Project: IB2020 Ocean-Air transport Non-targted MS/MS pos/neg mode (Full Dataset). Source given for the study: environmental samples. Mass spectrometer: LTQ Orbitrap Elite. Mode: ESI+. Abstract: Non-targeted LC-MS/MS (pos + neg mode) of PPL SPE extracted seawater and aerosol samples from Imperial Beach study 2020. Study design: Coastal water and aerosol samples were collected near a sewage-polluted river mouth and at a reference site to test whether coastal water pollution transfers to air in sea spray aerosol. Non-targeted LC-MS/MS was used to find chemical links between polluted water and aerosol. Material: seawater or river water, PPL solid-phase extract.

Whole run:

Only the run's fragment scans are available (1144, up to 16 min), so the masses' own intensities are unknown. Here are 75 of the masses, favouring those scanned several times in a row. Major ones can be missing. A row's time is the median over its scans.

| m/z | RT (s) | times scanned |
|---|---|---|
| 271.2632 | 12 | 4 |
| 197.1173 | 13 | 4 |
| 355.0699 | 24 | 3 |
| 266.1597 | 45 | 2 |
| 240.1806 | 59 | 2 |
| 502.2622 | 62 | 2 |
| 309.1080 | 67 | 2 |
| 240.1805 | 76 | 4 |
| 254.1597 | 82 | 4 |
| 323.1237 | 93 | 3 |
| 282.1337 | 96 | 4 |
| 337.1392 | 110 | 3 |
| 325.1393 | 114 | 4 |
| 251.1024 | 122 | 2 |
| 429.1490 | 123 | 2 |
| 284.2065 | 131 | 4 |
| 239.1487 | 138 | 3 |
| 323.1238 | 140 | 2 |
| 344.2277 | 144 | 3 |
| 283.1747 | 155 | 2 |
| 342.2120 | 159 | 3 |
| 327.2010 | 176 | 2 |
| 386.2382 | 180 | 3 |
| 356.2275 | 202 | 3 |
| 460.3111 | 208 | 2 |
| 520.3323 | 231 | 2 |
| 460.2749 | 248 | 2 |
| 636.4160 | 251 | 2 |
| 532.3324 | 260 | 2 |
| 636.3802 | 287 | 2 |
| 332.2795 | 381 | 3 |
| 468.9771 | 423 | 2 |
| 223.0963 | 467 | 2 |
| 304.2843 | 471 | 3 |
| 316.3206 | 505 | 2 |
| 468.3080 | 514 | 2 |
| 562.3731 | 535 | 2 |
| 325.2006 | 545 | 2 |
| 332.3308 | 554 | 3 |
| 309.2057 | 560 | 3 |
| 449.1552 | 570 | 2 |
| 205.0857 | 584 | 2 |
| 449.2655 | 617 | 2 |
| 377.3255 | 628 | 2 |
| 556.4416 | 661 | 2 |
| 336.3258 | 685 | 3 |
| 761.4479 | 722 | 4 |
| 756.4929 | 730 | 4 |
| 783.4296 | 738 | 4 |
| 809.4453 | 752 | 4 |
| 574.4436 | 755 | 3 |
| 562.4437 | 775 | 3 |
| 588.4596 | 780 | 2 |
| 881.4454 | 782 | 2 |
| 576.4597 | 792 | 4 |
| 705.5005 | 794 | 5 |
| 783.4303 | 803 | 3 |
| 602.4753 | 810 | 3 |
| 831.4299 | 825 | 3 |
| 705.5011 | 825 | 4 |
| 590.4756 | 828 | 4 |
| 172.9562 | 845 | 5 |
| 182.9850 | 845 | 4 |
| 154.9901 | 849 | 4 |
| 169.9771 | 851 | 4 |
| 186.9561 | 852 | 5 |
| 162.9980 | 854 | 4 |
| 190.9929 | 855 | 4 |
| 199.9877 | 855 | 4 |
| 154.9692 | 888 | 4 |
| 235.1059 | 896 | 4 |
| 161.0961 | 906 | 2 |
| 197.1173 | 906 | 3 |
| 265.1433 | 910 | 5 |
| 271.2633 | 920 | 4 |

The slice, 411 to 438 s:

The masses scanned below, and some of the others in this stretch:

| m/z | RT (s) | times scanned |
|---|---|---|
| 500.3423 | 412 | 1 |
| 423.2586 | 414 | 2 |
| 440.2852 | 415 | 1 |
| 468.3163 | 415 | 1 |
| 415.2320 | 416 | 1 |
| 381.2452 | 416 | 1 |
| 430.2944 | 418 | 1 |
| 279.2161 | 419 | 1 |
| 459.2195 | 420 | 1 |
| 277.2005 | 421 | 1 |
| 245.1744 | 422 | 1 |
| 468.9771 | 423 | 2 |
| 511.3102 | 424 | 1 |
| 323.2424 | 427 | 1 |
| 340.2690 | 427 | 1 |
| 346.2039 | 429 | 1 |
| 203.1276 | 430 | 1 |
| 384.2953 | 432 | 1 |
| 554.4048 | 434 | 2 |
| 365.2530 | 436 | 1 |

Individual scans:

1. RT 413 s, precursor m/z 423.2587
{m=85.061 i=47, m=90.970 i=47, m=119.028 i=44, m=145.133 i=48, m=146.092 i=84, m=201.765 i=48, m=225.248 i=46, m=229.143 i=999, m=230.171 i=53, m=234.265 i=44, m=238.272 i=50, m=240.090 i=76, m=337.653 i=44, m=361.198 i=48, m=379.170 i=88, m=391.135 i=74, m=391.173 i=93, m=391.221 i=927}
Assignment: Likely formula C20H38O9 ([M+H]+, ion C20H39O9+). This scan alone may not settle the call.
Structure candidates for C20H38O9 [M+H]+, most likely first:
  0.32 O=C(O)CCCCCCCCC(=O)OCCOCCOCCOCCOCCO
  0.68 not listed
Peak assignments:
  229.143 C12H21O4+ (C8H18O5 lost)

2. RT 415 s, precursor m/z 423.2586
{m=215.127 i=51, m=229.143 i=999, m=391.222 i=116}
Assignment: [M+H]+ of C20H38O9; a weak lead is O=C(O)CCCCCCCCC(=O)OCCOCCOCCOCCOCCO or something close to it.
Structure candidates for C20H38O9 [M+H]+, most likely first:
  0.36 O=C(O)CCCCCCCCC(=O)OCCOCCOCCOCCOCCO
  0.64 not listed
Peak assignments:
  215.127 C11H19O4+
  229.143 C12H21O4+ (C8H18O5 lost)

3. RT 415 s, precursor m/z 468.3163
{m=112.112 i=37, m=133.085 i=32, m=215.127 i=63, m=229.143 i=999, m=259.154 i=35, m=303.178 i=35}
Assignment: Formula candidates: C22H46NO9+, score 0.72. The first would be C22H42O9 as [M+NH4]+. Assuming C22H46NO9+: peaks explained: 229.143 C12H21O4+, 215.127 C11H19O4+.

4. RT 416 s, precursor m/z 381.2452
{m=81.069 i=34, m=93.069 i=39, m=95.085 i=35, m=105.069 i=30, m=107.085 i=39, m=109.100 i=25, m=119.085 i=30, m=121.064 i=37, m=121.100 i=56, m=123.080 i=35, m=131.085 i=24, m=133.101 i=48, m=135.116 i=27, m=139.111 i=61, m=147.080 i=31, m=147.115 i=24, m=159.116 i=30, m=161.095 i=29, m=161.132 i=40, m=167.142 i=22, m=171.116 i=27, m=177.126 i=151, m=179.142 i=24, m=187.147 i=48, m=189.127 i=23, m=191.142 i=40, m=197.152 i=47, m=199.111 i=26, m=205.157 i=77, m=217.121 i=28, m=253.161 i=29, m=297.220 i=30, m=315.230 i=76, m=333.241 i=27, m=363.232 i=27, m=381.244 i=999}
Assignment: Neutral losses: CH4S to 333.241. Formula candidates: C22H37O3S+, score 0.75. Assuming C22H37O3S+: fragments: 333.241 C21H33O3+, 315.230 C21H31O2+, 297.220 C21H29O+, 253.161 C15H25OS+, 217.121 C14H17O2+, 205.157 C14H21O+, 199.111 C14H15O+, 197.152 C12H21O2+, 191.142 C13H19O+, 189.127 C13H17O+, 187.147 C14H19+, 179.142 C12H19O+, 177.126 C12H17O+, 171.116 C13H15+, 167.142 C11H19O+, 161.132 C12H17+, 161.095 C11H13O+, 159.116 C12H15+, 147.115 C11H15+, 147.080 C10H11O+, 139.111 C9H15O+, 135.116 C10H15+, 133.101 C10H13+, 131.085 C10H11+, 123.080 C8H11O+, 121.100 C9H13+, 121.064 C8H9O+, 119.085 C9H11+, 109.100 C8H13+, 107.085 C8H11+, 105.069 C8H9+, 95.085 C7H11+, 93.069 C7H9+, 81.069 C6H9+.

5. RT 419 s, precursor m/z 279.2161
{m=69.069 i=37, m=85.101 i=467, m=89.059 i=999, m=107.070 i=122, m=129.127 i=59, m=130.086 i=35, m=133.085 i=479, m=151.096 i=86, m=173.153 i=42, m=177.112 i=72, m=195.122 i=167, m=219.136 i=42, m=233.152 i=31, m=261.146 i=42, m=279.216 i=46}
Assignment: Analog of Tetraethyleneglycol monobutyl ether (CCCCOCCOCCOCCOCCO); mass difference +28.0313, +C2H4. That gives C14H30O5 ([M+H]+). Treat the relationship as a lead only.
Peak assignments:
  85.101 C6H13+ (C8H18O5 lost)
  89.059 C4H9O2+ (C10H22O3 lost)
  107.070 C4H11O3+ (C10H20O2 lost)
  129.127 C8H17O+ (C6H14O4 lost)
  133.085 C6H13O3+ (C8H18O2 lost)
  151.096 C6H15O4+ (C8H16O lost)
  173.153 C10H21O2+ (C4H10O3 lost)
  177.112 C8H17O4+ (C6H14O lost)
  195.122 C8H19O5+ (C6H12 lost)
  279.216 C14H31O5+ precursor

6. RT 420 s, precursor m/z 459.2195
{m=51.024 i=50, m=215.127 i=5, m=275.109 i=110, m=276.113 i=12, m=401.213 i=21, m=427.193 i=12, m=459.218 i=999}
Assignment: Likely formula C20H36O10 ([M+Na]+, ion C20H36NaO10+).
Peak assignments:
  215.127 C11H19O4+
  275.109 C10H20NaO7+ (C10H16O3 lost)
  401.213 C18H34NaO8+ (C2H2O2 lost)
  427.193 C19H32NaO9+ (CH4O lost)
  459.218 C20H36NaO10+ precursor

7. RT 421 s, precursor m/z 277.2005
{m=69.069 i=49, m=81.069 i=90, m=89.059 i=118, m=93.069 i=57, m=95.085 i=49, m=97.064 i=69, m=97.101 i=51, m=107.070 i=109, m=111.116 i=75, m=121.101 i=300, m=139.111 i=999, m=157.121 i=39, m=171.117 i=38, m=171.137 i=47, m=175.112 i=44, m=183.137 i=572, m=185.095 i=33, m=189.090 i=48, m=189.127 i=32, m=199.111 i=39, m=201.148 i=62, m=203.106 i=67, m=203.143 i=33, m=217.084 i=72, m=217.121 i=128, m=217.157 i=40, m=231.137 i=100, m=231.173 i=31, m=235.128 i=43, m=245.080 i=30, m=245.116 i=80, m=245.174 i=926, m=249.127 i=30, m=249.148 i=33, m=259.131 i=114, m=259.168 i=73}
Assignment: Likely formula C14H28O5 ([M+H]+, ion C14H29O5+). Class: Fatty Acyls.
Peak assignments:
  69.069 C5H9+
  81.069 C6H9+
  89.059 C4H9O2+ (C10H20O3 lost)
  93.069 C7H9+
  95.085 C7H11+
  97.064 C6H9O+
  97.101 C7H13+ (C7H16O5 lost)
  107.070 C4H11O3+ (C10H18O2 lost)
  111.116 C8H15+ (C6H14O5 lost)
  121.101 C9H13+
  139.111 C9H15O+
  171.137 C10H19O2+ (C4H10O3 lost)
  175.112 C12H15O+
  183.137 C11H19O2+
  201.148 C11H21O3+ (C3H8O2 lost)
  245.174 C13H25O4+ (CH4O lost)

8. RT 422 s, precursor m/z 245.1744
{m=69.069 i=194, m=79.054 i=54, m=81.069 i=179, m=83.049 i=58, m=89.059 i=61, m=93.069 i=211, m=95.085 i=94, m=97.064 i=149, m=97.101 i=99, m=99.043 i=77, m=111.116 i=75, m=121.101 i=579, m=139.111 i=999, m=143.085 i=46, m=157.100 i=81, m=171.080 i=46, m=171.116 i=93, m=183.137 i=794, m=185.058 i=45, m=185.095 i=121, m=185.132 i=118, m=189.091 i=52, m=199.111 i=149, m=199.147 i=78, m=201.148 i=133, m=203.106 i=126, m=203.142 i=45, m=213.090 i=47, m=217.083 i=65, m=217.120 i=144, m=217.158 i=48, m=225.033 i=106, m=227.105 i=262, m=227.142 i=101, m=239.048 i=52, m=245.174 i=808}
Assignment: The ion is C13H25O4+.
Peak assignments:
  69.069 C5H9+ (C8H16O4 lost)
  79.054 C6H7+
  81.069 C6H9+ (C7H16O4 lost)
  83.049 C5H7O+ (C8H18O3 lost)
  89.059 C4H9O2+ (C9H16O2 lost)
  93.069 C7H9+
  95.085 C7H11+ (C6H14O4 lost)
  97.064 C6H9O+ (C7H16O3 lost)
  97.101 C7H13+ (C6H12O4 lost)
  99.043 C5H7O2+ (C8H18O2 lost)
  111.116 C8H15+ (C5H10O4 lost)
  121.101 C9H13+
  139.111 C9H15O+ (C4H10O3 lost)
  143.085 C11H11+
  157.100 C12H13+
  183.137 C11H19O2+ (C2H6O2 lost)
  201.148 C11H21O3+ (C2H4O lost)
  245.174 C13H25O4+ precursor

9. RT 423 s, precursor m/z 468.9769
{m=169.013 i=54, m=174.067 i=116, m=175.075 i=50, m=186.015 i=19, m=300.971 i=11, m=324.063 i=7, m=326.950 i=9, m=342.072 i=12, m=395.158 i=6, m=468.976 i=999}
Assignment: Formula candidates: C15H11NaO14P+, score 0.23.

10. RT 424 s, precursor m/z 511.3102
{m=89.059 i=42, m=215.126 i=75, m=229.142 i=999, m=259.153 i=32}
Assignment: The ion is C24H47O11+.
Peak assignments:
  89.059 C4H9O2+
  215.126 C11H19O4+
  229.142 C12H21O4+

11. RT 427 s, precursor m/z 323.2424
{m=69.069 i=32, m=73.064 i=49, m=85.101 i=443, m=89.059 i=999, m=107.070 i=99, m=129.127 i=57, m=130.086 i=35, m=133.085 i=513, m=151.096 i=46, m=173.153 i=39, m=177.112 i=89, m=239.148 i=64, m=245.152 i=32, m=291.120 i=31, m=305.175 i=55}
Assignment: Likely formula C16H34O6 ([M+H]+, ion C16H35O6+). Class: Organooxygen compounds.
Structure candidates for C16H34O6 [M+H]+, most likely first:
  0.49 2-[2-[2-[2-(2-hexoxyethoxy)ethoxy]ethoxy]ethoxy]ethanol, CCCCCCOCCOCCOCCOCCOCCO
  0.13 CC(C)CCCOCCOCCOCCOCCOCCO
  0.10 CCC(C)CCOCCOCCOCCOCCOCCO
  0.28 not listed
Peak assignments:
  73.064 C4H9O+
  85.101 C6H13+
  89.059 C4H9O2+
  107.070 C4H11O3+
  129.127 C8H17O+ (C8H18O5 lost)
  133.085 C6H13O3+ (C10H22O3 lost)
  151.096 C6H15O4+ (C10H20O2 lost)
  177.112 C8H17O4+ (C8H18O2 lost)
  239.148 C10H23O6+ (C6H12 lost)

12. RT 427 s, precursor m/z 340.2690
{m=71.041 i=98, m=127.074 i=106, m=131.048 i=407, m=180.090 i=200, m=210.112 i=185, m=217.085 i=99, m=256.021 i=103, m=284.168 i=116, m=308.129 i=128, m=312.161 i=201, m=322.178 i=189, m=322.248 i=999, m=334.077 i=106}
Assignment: The ion is C16H38NO6+. This scan alone may not settle the call.

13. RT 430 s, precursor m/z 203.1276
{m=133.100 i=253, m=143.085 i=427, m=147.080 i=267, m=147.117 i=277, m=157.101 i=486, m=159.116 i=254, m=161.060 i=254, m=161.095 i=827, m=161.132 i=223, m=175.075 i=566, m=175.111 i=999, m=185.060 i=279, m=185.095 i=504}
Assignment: Best ion formula, uncertain: C10H19O4+. Possibly formed in the source.

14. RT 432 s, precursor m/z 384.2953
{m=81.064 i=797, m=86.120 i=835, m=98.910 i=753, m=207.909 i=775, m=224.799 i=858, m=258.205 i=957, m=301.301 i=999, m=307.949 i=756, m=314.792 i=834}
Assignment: The ion is C18H42NO7+. This scan alone may not settle the call.

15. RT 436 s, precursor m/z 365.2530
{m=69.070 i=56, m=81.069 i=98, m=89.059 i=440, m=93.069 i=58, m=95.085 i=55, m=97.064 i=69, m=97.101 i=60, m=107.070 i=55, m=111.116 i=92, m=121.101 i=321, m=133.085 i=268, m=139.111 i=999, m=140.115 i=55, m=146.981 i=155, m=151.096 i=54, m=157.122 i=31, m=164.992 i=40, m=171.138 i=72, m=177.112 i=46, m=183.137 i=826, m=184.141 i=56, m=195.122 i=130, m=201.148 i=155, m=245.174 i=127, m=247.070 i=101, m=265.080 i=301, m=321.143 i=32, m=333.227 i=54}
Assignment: Likely formula C18H36O7 ([M+H]+, ion C18H37O7+).
Peak assignments:
  69.070 C5H9+
  81.069 C6H9+
  89.059 C4H9O2+
  93.069 C7H9+
  95.085 C7H11+
  97.064 C6H9O+
  97.101 C7H13+
  107.070 C4H11O3+
  111.116 C8H15+
  121.101 C9H13+
  133.085 C6H13O3+
  139.111 C9H15O+
  151.096 C6H15O4+
  171.138 C10H19O2+ (C8H18O5 lost)
  177.112 C8H17O4+ (C10H20O3 lost)
  183.137 C11H19O2+
  195.122 C8H19O5+ (C10H18O2 lost)
  201.148 C11H21O3+ (C7H16O4 lost)
  245.174 C13H25O4+ (C5H12O3 lost)
  333.227 C17H33O6+ (CH4O lost)

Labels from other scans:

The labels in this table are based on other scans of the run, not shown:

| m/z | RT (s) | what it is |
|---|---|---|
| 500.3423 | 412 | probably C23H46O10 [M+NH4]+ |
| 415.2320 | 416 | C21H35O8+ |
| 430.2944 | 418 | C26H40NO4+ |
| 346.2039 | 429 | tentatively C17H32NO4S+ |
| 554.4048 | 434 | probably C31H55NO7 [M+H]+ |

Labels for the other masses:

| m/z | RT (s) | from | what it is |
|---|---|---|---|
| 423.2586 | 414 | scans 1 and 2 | tentatively O=C(O)CCCCCCCCC(=O)OCCOCCOCCOCCOCCO or an isomer, C20H38O9 [M+H]+, usually a lab contaminant |
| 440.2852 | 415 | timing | probably [M+NH4]+ of the molecule that gives 423.2586 (tentatively O=C(O)CCCCCCCCC(=O)OCCOCCOCCOCCOCCO or an isomer), usually a lab contaminant |
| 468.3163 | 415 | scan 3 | unassigned |
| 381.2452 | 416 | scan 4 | unassigned |
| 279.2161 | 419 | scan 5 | probably C14H30O5 [M+H]+ |
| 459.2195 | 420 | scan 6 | probably C20H36O10 [M+Na]+ |
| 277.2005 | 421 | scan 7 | probably C14H28O5 [M+H]+ |
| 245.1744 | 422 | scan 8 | C13H25O4+ |
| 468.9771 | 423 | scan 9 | unassigned |
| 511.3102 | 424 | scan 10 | C24H47O11+ |
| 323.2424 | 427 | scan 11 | probably C16H34O6 [M+H]+ |
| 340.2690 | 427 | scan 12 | probably C16H38NO6+, in a PEG-type series, so probably a contaminant |
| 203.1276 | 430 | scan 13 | tentatively C10H19O4+ |
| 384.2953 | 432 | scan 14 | probably C18H42NO7+, in a PEG-type series, so probably a contaminant |
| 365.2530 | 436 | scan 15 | probably C18H36O7 [M+H]+ |

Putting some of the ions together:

- At 414 s, 2 masses probably come from one molecule, tentatively O=C(O)CCCCCCCCC(=O)OCCOCCOCCOCCOCCO or an isomer (C20H38O9), usually a lab contaminant: 423.2586 [M+H]+ and 440.2852 [M+NH4]+.